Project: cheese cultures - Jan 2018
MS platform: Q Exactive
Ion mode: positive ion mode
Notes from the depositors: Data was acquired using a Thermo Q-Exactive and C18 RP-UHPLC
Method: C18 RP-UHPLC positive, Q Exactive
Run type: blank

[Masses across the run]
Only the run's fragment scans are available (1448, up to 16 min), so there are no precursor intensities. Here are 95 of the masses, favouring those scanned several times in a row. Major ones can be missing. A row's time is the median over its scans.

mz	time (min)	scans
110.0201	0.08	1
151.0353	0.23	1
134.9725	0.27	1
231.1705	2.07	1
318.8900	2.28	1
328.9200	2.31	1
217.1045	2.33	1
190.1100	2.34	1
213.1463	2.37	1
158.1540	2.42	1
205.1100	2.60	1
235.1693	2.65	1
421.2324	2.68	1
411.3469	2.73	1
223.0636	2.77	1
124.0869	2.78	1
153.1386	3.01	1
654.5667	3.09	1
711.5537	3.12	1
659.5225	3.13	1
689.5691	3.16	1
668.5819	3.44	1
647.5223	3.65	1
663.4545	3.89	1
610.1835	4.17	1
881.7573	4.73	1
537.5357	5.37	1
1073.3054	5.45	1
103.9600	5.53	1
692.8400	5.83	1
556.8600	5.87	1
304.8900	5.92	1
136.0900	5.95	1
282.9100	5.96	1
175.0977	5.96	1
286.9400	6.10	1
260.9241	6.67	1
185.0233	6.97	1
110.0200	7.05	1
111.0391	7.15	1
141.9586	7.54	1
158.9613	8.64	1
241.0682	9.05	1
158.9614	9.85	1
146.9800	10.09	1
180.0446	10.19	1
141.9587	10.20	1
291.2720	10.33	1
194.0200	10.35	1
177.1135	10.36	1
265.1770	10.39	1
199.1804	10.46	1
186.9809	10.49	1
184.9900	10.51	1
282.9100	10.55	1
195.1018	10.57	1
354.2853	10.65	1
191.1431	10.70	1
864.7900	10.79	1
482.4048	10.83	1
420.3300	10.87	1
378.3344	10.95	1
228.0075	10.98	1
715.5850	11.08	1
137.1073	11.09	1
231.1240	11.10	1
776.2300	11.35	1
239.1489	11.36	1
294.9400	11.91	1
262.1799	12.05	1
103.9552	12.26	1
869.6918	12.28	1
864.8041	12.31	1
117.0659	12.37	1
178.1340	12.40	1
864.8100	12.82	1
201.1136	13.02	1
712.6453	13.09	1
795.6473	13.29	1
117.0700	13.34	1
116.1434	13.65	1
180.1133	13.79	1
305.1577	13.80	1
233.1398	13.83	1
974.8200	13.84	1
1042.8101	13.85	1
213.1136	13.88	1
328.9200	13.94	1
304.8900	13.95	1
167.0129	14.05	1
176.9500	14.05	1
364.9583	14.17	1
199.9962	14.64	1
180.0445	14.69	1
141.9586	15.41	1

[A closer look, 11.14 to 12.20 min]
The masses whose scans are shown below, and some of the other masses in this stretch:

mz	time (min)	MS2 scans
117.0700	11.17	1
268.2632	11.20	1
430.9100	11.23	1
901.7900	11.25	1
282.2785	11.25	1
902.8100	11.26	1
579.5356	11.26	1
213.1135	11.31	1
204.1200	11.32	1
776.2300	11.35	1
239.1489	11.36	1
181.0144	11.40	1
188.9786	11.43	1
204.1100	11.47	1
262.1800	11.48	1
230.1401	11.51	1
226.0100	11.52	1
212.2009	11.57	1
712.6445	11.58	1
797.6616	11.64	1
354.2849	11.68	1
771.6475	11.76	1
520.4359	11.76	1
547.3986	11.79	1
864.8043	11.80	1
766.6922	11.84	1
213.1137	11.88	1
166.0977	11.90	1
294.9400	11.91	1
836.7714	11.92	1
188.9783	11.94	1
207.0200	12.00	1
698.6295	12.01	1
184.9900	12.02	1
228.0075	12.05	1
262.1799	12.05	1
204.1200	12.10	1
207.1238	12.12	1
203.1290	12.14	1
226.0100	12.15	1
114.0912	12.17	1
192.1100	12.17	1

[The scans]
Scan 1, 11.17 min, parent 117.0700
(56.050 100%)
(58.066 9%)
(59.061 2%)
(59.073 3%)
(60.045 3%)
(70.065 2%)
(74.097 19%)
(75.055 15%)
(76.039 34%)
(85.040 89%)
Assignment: Unassigned.

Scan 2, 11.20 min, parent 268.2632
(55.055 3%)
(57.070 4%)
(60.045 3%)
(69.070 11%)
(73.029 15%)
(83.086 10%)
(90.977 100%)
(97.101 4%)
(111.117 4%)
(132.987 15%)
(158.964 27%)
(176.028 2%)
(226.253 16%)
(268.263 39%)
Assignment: Tentative composition C17H34NO+. This spectrum alone may not be enough to confirm it. Some main peaks are unassigned, so the spectrum may be mixed.

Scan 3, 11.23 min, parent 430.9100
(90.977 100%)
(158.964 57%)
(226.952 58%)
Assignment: Likely salt cluster ion. (p = 0.80)

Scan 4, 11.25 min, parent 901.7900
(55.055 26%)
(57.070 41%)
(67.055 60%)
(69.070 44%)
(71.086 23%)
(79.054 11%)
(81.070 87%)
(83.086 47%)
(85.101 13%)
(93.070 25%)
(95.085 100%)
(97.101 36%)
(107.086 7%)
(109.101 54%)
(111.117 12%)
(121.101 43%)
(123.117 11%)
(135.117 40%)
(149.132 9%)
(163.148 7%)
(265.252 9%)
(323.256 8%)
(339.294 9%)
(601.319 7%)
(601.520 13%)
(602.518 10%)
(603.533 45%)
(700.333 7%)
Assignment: Tentative composition C57H105O7+.
Annotated peaks:
  55.055: C4H7+
  57.070: C4H9+
  67.055: C5H7+
  69.070: C5H9+
  71.086: C5H11+
  79.054: C6H7+
  81.070: C6H9+
  83.086: C6H11+
  85.101: C6H13+
  93.070: C7H9+
  95.085: C7H11+
  97.101: C7H13+
  107.086: C8H11+
  109.101: C8H13+
  111.117: C8H15+
  121.101: C9H13+
  123.117: C9H15+
  135.117: C10H15+
  149.132: C11H17+
  163.148: C12H19+
  265.252: C18H33O+
  601.520: C39H69O4+
  603.533: C39H71O4+

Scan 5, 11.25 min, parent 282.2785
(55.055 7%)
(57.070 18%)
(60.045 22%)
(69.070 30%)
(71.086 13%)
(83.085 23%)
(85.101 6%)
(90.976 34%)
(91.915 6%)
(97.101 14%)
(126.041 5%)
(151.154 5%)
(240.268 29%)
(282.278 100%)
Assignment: The ion is C18H36NO+. (p = 1.00).
Annotated peaks:
  55.055: C4H7+
  57.070: C4H9+
  60.045: C2H6NO+
  69.070: C5H9+
  71.086: C5H11+
  83.085: C6H11+ (C12H25NO lost)
  85.101: C6H13+ (C12H23NO lost)
  97.101: C7H13+ (C11H23NO lost)
  240.268: C16H34N+ (C2H2O lost)
  282.278: precursor

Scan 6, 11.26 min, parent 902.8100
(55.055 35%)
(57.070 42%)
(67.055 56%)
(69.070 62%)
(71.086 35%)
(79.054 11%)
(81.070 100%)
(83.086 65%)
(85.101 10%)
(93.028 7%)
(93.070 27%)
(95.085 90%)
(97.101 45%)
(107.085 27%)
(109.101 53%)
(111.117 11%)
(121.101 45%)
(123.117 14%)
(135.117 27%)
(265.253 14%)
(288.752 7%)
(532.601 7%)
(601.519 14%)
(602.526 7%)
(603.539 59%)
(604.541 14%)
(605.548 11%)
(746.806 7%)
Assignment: Small ions: 135.117 C10H15+, 123.117 C9H15+, 121.101 C9H13+, 111.117 C8H15+, 109.101 C8H13+, 107.085 C8H11+, 97.101 C7H13+, 95.085 C7H11+, 93.070 C7H9+, 85.101 C6H13+, 83.086 C6H11+, 81.070 C6H9+, 79.054 C6H7+, 71.086 C5H11+, 69.070 C5H9+, 67.055 C5H7+, 57.070 C4H9+, 55.055 C4H7+.

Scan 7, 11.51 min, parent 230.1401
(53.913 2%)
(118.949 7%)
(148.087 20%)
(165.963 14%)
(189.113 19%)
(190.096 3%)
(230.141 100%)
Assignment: The ion is C12H16N5+. This ion alone may not settle the call. (p = 0.98).
Annotated peaks:
  148.087: C8H10N3+ (C4H6N2 lost)
  189.113: C10H13N4+ (C2H3N lost)
  230.141: precursor

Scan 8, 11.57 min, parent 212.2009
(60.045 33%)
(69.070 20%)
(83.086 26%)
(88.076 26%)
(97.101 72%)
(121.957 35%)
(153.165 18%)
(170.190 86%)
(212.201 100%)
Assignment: The ion is C13H26NO+. (p = 1.00).
Annotated peaks:
  60.045: C2H6NO+ (C11H20 lost)
  69.070: C5H9+ (C8H17NO lost)
  83.086: C6H11+ (C7H15NO lost)
  88.076: C4H10NO+ (C9H16 lost)
  97.101: C7H13+ (C6H13NO lost)
  170.190: C11H24N+ (C2H2O lost)
  212.201: precursor

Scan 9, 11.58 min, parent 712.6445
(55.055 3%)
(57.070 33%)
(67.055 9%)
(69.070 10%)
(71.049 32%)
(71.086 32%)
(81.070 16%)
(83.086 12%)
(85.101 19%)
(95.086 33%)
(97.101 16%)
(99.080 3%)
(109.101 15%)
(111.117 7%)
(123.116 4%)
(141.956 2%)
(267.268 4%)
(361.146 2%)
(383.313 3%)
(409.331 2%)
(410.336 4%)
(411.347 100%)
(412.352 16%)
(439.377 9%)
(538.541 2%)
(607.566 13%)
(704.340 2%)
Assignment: Likely formula C43H82O6 ([M+NH4]+, ion C43H86NO6+). (p = 0.98).
Annotated peaks:
  57.070: C4H9+
  67.055: C5H7+
  69.070: C5H9+
  71.049: C4H7O+
  71.086: C5H11+
  81.070: C6H9+
  83.086: C6H11+
  85.101: C6H13+
  95.086: C7H11+
  97.101: C7H13+
  109.101: C8H13+
  111.117: C8H15+
  411.347: C25H47O4+
  439.377: C27H51O4+
  607.566: C39H75O4+ (C4H11NO2 lost)

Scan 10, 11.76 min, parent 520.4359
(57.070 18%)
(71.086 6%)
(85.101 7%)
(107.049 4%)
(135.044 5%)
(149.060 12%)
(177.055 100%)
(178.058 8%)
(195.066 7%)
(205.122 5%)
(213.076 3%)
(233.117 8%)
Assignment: Likely formula C32H54O4 ([M+NH4]+, ion C32H58NO4+). (p = 0.97).
Annotated peaks:
  57.070: C4H9+
  71.086: C5H11+
  85.101: C6H13+
  107.049: C7H7O+
  135.044: C8H7O2+
  149.060: C9H9O2+
  177.055: C10H9O3+
  195.066: C10H11O4+
  205.122: C13H17O2+
  233.117: C14H17O3+

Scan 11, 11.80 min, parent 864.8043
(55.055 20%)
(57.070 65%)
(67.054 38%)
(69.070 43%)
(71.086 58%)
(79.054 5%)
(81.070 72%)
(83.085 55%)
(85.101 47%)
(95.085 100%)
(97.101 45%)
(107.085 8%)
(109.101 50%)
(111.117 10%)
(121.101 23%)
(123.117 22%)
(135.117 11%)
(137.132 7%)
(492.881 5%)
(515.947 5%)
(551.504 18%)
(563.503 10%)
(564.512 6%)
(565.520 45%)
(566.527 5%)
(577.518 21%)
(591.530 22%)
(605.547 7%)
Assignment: Level 3: TG 51:1 | C54H102O6 | [M+NH4]+.
Annotated peaks:
  55.055: C4H7+
  57.070: C4H9+
  67.054: C5H7+
  69.070: C5H9+
  71.086: C5H11+
  79.054: C6H7+
  81.070: C6H9+
  83.085: C6H11+
  85.101: C6H13+
  95.085: C7H11+
  97.101: C7H13+
  107.085: C8H11+
  109.101: C8H13+
  111.117: C8H15+
  121.101: C9H13+
  123.117: C9H15+
  135.117: C10H15+
  137.132: C10H17+
  551.504: C35H67O4+
  563.503: C36H67O4+
  565.520: C36H69O4+
  577.518: C37H69O4+

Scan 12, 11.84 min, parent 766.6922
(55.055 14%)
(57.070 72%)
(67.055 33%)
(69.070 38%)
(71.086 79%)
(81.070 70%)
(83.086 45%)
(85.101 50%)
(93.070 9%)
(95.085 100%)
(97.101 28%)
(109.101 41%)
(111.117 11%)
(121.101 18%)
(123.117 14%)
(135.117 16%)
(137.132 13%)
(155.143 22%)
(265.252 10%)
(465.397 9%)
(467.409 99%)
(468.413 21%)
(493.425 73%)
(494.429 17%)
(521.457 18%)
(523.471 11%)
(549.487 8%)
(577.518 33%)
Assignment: triacylglycerol; TG 44:1; C47H88O6; [M+NH4]+.
Annotated peaks:
  55.055: C4H7+
  57.070: C4H9+
  67.055: C5H7+
  69.070: C5H9+
  71.086: C5H11+
  81.070: C6H9+
  83.086: C6H11+
  85.101: C6H13+
  93.070: C7H9+
  95.085: C7H11+
  97.101: C7H13+
  109.101: C8H13+
  111.117: C8H15+
  121.101: C9H13+
  123.117: C9H15+
  135.117: C10H15+
  137.132: C10H17+
  155.143: C10H19O+
  265.252: C18H33O+
  467.409: C29H55O4+
  493.425: C31H57O4+
  521.457: C33H61O4+
  523.471: C33H63O4+
  549.487: C35H65O4+
  577.518: C37H69O4+ (C10H23NO2 lost)

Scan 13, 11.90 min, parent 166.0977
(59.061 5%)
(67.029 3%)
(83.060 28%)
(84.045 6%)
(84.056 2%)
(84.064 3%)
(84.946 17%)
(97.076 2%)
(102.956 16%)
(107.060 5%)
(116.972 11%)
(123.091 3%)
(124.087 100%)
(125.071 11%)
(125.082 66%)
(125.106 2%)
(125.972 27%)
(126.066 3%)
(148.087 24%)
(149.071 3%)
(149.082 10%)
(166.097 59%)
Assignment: Likely formula C8H11N3O ([M+H]+, ion C8H12N3O+). (p = 0.90).
Possible structures for C8H11N3O [M+H]+ (probability):
  N-(4,6-dimethylpyrimidin-2-yl)acetamide, CC(=O)Nc1nc(C)cc(C)n1 (0.08)
  N-(2,6-dimethylpyrimidin-4-yl)acetamide, CC(=O)Nc1cc(C)nc(C)n1 (in silico) (0.04)
  1-(4,6-dimethyl-1,3,5-triazin-2-yl)propan-2-one, CC(=O)Cc1nc(C)nc(C)n1 (0.04)
  not listed (0.84)
Annotated peaks:
  59.061: C2H7N2+ (C6H5NO lost)
  83.060: C4H7N2+ (C4H5NO lost)
  84.045: C4H6NO+ (C4H6N2 lost)
  107.060: C6H7N2+ (C2H5NO lost)
  124.087: C6H10N3+ (C2H2O lost)
  125.071: C6H9N2O+ (C2H3N lost)
  148.087: C8H10N3+ (H2O lost)
  166.097: precursor

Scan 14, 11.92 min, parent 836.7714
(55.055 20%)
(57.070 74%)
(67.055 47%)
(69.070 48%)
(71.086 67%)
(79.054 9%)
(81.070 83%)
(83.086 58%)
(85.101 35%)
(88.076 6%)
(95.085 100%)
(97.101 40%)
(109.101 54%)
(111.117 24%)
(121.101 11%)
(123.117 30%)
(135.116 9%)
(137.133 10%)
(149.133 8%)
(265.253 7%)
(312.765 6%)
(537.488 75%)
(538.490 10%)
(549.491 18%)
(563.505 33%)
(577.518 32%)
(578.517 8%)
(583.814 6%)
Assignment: [M+NH4]+ of TG 49:1, C52H98O6 (rule-based lipid annotation).
Annotated peaks:
  55.055: C4H7+
  57.070: C4H9+
  67.055: C5H7+
  69.070: C5H9+
  71.086: C5H11+
  79.054: C6H7+
  81.070: C6H9+
  83.086: C6H11+
  85.101: C6H13+
  88.076: C4H10NO+
  95.085: C7H11+
  97.101: C7H13+
  109.101: C8H13+
  111.117: C8H15+
  121.101: C9H13+
  123.117: C9H15+
  135.116: C10H15+
  137.133: C10H17+
  149.133: C11H17+
  265.253: C18H33O+
  537.488: C34H65O4+
  563.505: C36H67O4+
  577.518: C37H69O4+
  578.517: C36H68NO4+

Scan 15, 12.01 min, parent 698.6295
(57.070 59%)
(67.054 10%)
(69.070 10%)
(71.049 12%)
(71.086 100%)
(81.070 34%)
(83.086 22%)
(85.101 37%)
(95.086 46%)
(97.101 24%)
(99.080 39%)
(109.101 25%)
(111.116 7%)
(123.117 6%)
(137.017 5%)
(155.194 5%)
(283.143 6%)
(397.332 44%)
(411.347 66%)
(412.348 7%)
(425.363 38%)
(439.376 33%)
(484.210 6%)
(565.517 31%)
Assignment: Lipid: TG 39:0 (C42H80O6, [M+NH4]+). Sum composition; the individual chains are not resolved.
Annotated peaks:
  57.070: C4H9+
  67.054: C5H7+
  69.070: C5H9+
  71.049: C4H7O+
  71.086: C5H11+
  81.070: C6H9+
  83.086: C6H11+
  85.101: C6H13+
  95.086: C7H11+
  97.101: C7H13+
  99.080: C6H11O+
  109.101: C8H13+
  111.116: C8H15+
  123.117: C9H15+
  397.332: C24H45O4+
  411.347: C25H47O4+
  425.363: C26H49O4+
  439.376: C27H51O4+
  565.517: C36H69O4+ (C6H15NO2 lost)

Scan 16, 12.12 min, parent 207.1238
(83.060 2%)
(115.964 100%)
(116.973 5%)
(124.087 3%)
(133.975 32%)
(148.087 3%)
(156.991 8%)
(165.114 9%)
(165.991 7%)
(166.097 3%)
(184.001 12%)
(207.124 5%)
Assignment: The ion is C10H15N4O+. This ion alone may not settle the call. Some main peaks are unassigned, so the spectrum may be mixed.

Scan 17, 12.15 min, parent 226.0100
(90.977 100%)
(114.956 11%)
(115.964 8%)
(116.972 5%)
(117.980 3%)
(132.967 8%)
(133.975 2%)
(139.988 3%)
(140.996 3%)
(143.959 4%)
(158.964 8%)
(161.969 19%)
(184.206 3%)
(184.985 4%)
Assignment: Likely inorganic or metal-containing ion. (p = 0.80)

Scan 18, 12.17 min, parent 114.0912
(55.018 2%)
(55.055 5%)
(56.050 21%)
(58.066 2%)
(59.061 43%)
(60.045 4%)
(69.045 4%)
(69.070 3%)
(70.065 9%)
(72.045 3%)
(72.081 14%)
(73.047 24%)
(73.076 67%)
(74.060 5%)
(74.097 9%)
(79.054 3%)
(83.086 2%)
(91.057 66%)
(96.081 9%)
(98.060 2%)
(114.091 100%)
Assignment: Likely formula C6H11NO ([M+H]+, ion C6H12NO+).

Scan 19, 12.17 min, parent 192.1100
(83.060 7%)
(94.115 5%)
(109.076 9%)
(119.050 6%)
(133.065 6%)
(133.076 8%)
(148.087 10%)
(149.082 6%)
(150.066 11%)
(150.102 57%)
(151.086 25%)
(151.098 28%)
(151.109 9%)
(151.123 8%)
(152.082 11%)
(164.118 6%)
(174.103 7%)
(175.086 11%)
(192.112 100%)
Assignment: Small ions: 151.098 C7H11N4+, 150.102 C8H12N3+, 149.082 C7H9N4+, 148.087 C8H10N3+, 109.076 C6H9N2+, 83.060 C4H7N2+.

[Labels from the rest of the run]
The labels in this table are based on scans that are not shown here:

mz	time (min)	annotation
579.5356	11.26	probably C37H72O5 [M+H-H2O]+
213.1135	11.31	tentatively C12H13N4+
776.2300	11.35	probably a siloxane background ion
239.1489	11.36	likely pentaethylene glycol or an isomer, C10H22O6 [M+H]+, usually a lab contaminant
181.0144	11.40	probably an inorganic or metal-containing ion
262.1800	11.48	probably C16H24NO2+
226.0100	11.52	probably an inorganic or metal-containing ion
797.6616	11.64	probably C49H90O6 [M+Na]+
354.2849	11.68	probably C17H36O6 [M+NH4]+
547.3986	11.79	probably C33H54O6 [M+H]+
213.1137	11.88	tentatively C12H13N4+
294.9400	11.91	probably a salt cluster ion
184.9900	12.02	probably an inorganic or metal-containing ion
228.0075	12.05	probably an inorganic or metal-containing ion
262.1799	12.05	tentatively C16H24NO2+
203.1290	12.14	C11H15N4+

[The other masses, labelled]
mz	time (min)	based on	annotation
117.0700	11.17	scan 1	unknown
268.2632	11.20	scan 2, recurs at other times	tentatively C17H34NO+ (the spectrum may be mixed) (perhaps background, or a peak's tail)
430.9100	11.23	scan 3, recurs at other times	probably a salt cluster ion (perhaps background, or a peak's tail)
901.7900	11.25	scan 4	tentatively C57H105O7+
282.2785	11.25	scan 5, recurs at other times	C18H36NO+ (perhaps background, or a peak's tail)
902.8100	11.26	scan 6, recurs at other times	unknown (perhaps background, or a peak's tail)
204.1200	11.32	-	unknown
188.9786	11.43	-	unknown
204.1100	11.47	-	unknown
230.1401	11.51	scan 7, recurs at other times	probably C12H16N5+ (perhaps background, or a peak's tail)
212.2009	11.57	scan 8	C13H26NO+
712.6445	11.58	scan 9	probably C43H82O6 [M+NH4]+
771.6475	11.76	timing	probably [M+Na]+ of the molecule that gives 766.6922 (TG 44:1)
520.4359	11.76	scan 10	probably C32H54O4 [M+NH4]+
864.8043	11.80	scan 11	TG 51:1, C54H102O6 [M+NH4]+
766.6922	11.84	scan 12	TG 44:1, C47H88O6 [M+NH4]+
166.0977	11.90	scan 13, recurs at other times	probably C8H11N3O [M+H]+ (perhaps background, or a peak's tail)
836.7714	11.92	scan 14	TG 49:1, C52H98O6 [M+NH4]+
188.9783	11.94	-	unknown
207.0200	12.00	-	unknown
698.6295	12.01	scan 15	TG 39:0, C42H80O6 [M+NH4]+
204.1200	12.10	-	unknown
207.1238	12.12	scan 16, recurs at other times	probably C10H15N4O+ (the spectrum may be mixed) (perhaps background, or a peak's tail)
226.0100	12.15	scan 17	probably an inorganic or metal-containing ion
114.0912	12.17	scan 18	probably C6H11NO [M+H]+
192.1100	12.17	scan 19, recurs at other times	unknown (perhaps background, or a peak's tail)

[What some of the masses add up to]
- At 11.84 min, 2 masses probably come from one molecule, TG 44:1 (C47H88O6): 766.6922 [M+NH4]+ and 771.6475 [M+Na]+.